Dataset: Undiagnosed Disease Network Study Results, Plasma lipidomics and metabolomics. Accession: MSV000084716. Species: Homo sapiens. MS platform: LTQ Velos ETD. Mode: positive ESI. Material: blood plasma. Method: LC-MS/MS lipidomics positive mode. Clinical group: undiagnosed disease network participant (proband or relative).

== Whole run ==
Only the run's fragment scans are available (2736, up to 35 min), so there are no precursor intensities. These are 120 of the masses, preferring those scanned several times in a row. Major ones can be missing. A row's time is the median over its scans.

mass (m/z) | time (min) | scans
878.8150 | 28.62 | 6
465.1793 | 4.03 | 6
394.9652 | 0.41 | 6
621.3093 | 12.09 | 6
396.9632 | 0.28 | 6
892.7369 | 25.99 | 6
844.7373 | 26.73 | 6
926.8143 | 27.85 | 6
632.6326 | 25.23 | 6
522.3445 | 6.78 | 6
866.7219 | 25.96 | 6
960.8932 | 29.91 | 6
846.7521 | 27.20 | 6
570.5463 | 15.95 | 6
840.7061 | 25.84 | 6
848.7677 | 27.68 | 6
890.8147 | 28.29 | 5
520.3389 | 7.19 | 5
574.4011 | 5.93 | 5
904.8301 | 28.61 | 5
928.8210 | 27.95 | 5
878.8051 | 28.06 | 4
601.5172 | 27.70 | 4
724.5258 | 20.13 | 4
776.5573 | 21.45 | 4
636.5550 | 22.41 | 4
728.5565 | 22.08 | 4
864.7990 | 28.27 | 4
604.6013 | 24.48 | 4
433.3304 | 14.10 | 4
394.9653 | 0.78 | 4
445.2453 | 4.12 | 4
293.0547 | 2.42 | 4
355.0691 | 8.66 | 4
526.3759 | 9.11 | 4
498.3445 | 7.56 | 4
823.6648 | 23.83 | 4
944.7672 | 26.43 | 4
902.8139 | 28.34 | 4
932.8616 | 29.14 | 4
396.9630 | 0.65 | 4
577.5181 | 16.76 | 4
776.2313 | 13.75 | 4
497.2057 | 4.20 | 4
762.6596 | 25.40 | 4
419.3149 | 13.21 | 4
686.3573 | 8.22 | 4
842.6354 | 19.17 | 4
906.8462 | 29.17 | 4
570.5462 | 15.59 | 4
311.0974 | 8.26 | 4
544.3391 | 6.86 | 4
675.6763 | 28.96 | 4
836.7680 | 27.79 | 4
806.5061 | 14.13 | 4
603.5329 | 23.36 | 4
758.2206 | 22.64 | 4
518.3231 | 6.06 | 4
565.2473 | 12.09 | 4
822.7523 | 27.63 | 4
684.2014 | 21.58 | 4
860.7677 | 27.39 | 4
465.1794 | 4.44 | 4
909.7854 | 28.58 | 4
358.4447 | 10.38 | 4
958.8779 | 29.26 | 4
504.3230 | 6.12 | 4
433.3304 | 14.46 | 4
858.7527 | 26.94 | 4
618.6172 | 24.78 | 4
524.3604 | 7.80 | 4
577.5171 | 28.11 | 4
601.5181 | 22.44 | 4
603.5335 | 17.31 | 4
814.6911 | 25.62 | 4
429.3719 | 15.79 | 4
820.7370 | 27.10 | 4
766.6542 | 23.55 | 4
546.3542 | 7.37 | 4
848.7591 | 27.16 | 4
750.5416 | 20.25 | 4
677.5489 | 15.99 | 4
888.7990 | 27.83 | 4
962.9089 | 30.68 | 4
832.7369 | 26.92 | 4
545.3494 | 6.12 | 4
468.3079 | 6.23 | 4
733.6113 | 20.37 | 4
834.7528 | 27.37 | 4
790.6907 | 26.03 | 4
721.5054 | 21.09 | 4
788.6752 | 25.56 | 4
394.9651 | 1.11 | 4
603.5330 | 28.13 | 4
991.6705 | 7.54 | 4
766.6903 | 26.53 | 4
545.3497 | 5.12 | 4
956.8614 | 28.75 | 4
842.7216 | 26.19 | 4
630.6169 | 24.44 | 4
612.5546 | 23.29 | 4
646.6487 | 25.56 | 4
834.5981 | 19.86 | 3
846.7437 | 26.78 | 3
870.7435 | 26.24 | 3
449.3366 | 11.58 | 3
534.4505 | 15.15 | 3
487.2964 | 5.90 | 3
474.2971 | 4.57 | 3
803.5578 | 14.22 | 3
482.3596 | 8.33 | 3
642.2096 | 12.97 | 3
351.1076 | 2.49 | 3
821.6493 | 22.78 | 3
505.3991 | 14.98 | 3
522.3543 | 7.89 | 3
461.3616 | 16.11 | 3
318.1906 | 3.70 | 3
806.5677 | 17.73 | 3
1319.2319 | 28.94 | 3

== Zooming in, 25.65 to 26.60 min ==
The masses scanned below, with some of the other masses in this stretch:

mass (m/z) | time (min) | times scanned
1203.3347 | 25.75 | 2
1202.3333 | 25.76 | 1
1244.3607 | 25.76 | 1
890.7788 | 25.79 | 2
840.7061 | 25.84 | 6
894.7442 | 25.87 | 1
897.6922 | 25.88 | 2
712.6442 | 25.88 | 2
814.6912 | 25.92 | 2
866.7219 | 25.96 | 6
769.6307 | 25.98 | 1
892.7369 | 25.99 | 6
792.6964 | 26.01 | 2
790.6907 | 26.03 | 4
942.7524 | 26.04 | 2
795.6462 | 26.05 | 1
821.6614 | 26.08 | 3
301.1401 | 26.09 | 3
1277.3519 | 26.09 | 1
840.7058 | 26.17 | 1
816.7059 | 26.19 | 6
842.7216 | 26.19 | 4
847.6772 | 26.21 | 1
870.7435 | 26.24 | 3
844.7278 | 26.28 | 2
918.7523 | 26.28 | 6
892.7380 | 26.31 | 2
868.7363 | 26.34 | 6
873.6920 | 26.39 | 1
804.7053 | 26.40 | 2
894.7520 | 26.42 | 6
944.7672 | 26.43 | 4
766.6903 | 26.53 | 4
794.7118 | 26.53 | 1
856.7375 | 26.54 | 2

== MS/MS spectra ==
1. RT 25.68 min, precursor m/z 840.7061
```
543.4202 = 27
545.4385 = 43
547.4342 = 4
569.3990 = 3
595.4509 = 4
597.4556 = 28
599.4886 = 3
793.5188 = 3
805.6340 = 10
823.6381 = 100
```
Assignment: Ion formula probably C53H94NO6+. Much of the strong signal is not assigned to this ion.

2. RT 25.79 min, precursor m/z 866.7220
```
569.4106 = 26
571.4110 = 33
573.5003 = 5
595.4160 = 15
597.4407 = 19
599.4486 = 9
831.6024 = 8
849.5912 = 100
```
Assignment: Ion formula probably C55H96NO6+. This scan alone may not settle the call. Much of the strong signal is not assigned to this ion.

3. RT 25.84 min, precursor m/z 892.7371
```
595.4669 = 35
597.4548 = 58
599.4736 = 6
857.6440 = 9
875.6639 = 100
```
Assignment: Ion formula probably C57H98NO6+. Much of the strong signal is not assigned to this ion.

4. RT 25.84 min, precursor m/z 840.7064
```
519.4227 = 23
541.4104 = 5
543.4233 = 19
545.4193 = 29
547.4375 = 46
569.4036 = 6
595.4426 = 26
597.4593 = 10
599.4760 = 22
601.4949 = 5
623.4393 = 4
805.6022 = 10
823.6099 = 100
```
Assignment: Ion formula probably C53H94NO6+. This scan alone may not settle the call. Much of the strong signal is not assigned to this ion.

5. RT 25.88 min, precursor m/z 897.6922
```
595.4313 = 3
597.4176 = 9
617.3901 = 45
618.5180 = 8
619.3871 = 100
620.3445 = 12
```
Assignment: Composition C57H94NaO6+; not identified further. This scan alone may not settle the call. Much of the strong signal is not assigned to this ion.

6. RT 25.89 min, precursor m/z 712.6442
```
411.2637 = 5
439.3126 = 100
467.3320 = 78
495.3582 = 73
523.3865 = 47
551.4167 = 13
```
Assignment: Ion formula probably C43H86NO6+. This scan alone may not settle the call. Much of the strong signal is not assigned to this ion.

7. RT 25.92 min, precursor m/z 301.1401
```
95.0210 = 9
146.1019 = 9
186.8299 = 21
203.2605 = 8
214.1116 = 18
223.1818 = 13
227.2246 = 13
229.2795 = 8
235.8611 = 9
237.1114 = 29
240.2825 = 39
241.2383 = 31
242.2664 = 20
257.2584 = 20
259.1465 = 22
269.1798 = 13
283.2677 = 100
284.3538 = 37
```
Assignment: Ion formula probably C16H22NaO4+. This scan alone may not settle the call. Much of the strong signal is not assigned to this ion.

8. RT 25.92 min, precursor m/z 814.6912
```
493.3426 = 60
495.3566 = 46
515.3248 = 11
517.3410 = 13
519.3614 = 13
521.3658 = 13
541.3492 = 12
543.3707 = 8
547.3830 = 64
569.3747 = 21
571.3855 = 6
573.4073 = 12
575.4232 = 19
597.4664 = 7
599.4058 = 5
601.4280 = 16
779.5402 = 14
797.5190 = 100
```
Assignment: Composition C51H92NO6+; not identified further. This scan alone may not settle the call.

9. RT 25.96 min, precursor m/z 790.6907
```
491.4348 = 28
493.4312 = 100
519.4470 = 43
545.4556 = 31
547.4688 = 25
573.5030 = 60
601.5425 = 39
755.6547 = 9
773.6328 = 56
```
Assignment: Composition C49H92NO6+; not identified further. This scan alone may not settle the call.

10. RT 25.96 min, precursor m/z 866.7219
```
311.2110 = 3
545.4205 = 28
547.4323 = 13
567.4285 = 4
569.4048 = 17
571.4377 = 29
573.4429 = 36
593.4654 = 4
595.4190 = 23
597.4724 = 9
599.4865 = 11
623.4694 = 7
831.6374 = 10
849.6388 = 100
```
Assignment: Composition C55H96NO6+; not identified further. This scan alone may not settle the call.

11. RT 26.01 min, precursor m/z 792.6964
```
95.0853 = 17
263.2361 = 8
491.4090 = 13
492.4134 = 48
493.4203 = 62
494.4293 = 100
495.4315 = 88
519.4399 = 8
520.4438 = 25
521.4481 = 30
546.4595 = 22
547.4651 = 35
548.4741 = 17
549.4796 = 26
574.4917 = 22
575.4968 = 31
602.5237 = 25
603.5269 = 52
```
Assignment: Ion formula probably C49H92NO6+. The selected precursor is its M+2 isotope peak.

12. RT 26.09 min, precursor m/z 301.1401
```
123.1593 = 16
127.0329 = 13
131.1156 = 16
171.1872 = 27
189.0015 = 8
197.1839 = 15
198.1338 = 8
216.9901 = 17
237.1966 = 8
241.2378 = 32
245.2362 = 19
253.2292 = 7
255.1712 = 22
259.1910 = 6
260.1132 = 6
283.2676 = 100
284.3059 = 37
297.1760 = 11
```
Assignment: Ion formula probably C16H22NaO4+. This scan alone may not settle the call.

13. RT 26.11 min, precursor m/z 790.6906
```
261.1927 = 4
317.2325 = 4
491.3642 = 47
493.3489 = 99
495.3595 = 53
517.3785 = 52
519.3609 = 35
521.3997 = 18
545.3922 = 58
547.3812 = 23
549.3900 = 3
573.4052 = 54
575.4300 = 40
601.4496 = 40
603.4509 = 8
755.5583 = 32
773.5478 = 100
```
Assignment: Ion formula probably C49H92NO6+. Much of the strong signal is not assigned to this ion.

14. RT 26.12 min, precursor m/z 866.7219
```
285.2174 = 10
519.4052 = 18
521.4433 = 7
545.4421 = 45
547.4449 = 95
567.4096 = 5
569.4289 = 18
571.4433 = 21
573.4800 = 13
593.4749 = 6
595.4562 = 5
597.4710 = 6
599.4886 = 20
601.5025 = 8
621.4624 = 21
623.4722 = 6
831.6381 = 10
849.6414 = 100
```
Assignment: Ion formula probably C55H96NO6+. Much of the strong signal is not assigned to this ion.

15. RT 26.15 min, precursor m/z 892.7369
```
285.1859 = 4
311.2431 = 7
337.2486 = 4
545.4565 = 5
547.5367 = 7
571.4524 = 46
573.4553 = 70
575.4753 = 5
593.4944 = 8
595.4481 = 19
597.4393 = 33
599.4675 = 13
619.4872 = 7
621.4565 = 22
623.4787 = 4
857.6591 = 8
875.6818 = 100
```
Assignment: Ion formula probably C57H98NO6+. Much of the strong signal is not assigned to this ion.

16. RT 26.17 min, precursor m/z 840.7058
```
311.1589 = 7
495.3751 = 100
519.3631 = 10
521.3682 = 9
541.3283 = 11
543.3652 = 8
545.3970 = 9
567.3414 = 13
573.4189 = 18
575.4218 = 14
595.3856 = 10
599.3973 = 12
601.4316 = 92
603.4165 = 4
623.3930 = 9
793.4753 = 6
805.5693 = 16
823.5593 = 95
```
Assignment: Ion formula probably C53H94NO6+. This scan alone may not settle the call.

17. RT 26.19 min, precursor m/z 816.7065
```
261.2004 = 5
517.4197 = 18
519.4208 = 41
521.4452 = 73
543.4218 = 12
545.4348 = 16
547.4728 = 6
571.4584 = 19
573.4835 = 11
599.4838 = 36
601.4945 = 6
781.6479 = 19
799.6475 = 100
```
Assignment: Composition C51H94NO6+; not identified further. Much of the strong signal is not assigned to this ion.

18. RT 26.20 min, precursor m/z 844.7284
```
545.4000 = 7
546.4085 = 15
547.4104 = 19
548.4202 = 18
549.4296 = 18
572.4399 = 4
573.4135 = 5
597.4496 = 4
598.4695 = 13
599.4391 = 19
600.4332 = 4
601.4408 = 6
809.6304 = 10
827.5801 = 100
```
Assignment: Ion formula probably C53H96NO6+. The selected precursor is its M+2 isotope peak.

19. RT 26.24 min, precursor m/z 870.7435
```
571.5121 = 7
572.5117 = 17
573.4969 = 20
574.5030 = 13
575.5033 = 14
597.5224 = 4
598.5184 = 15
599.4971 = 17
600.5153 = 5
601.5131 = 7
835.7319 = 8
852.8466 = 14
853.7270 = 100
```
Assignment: Composition C55H98NO6+; not identified further. The selected precursor is its M+2 isotope peak.

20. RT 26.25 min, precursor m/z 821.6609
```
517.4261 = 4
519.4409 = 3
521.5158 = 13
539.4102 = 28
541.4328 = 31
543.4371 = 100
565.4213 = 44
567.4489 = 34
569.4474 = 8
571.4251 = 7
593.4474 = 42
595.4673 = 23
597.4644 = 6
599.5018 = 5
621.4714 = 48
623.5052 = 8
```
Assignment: C51H90NaO6+; most likely C51H90O6 as [M+Na]+. No structure assigned. (p = 0.76). Class: Glycerolipids.
Peak assignments:
539.4102 C35H55O4+
543.4371 C33H60NaO4+
565.4213 C35H58NaO4+
595.4673 C37H64NaO4+
623.5052 C41H67O4+

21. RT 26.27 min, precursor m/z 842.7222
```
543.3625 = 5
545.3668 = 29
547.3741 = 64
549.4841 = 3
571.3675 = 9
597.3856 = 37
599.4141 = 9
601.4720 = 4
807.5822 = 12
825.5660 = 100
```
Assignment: Composition C53H96NO6+; not identified further. This scan alone may not settle the call. Much of the strong signal is not assigned to this ion.

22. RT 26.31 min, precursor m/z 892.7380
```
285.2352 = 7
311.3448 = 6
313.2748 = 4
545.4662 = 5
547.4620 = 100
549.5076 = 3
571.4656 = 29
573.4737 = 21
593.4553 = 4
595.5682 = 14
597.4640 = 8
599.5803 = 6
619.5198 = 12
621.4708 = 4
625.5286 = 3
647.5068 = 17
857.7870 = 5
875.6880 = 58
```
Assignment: Composition C57H98NO6+; not identified further.

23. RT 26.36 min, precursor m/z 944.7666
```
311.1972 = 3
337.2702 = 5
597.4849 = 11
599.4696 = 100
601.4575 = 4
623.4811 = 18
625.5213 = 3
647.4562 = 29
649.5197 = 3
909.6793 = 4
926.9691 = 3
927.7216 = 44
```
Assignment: Ion formula probably C61H102NO6+. This scan alone may not settle the call. (p = 0.89).
Peak assignments:
599.4696 C41H61NO2+•
647.4562 C41H61NO5+•

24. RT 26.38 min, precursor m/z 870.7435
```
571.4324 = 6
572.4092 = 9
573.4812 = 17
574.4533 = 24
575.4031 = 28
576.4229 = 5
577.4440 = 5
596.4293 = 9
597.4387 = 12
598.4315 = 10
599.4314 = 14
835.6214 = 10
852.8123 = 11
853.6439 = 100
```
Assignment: Ion formula probably C55H98NO6+. The selected precursor is its M+2 isotope peak.

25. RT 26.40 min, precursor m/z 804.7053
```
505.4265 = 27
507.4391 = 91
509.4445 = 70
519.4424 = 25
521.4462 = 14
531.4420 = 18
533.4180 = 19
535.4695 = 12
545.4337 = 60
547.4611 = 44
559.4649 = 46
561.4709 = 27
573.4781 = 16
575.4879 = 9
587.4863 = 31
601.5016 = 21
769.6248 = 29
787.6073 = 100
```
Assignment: Ion formula probably C50H94NO6+.

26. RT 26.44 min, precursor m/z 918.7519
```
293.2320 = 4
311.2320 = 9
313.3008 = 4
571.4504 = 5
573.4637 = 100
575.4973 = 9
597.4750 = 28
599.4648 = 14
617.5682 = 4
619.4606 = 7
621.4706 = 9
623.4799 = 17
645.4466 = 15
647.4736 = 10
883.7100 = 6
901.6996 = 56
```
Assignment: Ion formula probably C59H100NO6+.

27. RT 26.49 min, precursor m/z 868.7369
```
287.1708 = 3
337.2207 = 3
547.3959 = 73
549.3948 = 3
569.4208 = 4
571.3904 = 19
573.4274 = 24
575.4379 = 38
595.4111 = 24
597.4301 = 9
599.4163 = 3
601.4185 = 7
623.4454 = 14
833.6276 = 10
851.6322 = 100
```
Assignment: Ion formula probably C55H98NO6+. Much of the strong signal is not assigned to this ion.

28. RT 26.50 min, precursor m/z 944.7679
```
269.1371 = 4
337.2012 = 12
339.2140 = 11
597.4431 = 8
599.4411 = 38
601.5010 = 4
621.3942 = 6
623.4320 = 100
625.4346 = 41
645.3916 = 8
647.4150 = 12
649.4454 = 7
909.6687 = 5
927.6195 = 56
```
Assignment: Ion formula probably C61H102NO6+. This scan alone may not settle the call. (p = 0.75).
Peak assignments:
337.2012 C19H29O5+
623.4320 C39H59O6+
625.4346 C38H59NO6+•
649.4454 C41H61O6+

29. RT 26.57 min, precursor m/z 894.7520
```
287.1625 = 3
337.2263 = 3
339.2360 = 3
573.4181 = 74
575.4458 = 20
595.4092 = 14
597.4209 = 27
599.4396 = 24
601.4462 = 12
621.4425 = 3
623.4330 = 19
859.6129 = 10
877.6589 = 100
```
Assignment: Ion formula probably C57H100NO6+. Much of the strong signal is not assigned to this ion.

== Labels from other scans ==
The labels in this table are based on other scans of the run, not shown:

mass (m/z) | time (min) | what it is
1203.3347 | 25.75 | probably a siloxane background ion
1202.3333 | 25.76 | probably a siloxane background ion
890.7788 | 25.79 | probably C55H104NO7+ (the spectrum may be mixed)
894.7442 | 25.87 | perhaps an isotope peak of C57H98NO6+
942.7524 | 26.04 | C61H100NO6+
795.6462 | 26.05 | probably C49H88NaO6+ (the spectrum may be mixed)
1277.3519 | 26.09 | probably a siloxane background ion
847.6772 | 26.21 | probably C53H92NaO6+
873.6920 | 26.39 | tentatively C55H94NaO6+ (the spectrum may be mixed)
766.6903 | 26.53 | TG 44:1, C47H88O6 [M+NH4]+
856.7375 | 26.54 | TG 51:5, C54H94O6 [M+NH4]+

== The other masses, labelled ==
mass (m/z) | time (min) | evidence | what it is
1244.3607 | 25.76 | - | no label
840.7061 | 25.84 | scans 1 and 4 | tentatively C53H94NO6+ (the spectrum may be mixed)
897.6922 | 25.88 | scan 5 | probably C57H94NaO6+ (the spectrum may be mixed)
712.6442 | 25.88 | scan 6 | tentatively C43H86NO6+ (the spectrum may be mixed)
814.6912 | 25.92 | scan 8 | probably C51H92NO6+
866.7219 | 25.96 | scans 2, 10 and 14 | tentatively C55H96NO6+ (the spectrum may be mixed)
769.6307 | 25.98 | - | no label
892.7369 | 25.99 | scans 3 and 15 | tentatively C57H98NO6+ (the spectrum may be mixed)
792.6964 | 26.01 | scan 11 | perhaps an isotope peak of C49H92NO6+
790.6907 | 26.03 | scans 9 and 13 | probably C49H92NO6+
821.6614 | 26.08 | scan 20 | probably C51H90O6 [M+Na]+
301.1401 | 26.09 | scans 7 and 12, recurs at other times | tentatively C16H22NaO4+ (the spectrum may be mixed) (perhaps background, or a peak's tail)
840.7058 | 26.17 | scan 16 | tentatively C53H94NO6+
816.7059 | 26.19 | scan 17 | probably C51H94NO6+ (the spectrum may be mixed)
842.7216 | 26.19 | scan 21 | probably C53H96NO6+ (the spectrum may be mixed)
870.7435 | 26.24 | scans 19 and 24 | perhaps an isotope peak of C55H98NO6+
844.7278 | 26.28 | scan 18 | perhaps an isotope peak of C53H96NO6+
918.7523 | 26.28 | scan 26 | tentatively C59H100NO6+
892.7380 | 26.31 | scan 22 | probably C57H98NO6+
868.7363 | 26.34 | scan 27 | tentatively C55H98NO6+ (the spectrum may be mixed)
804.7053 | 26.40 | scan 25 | tentatively C50H94NO6+
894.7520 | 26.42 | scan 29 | tentatively C57H100NO6+ (the spectrum may be mixed)
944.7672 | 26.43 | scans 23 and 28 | tentatively C61H102NO6+
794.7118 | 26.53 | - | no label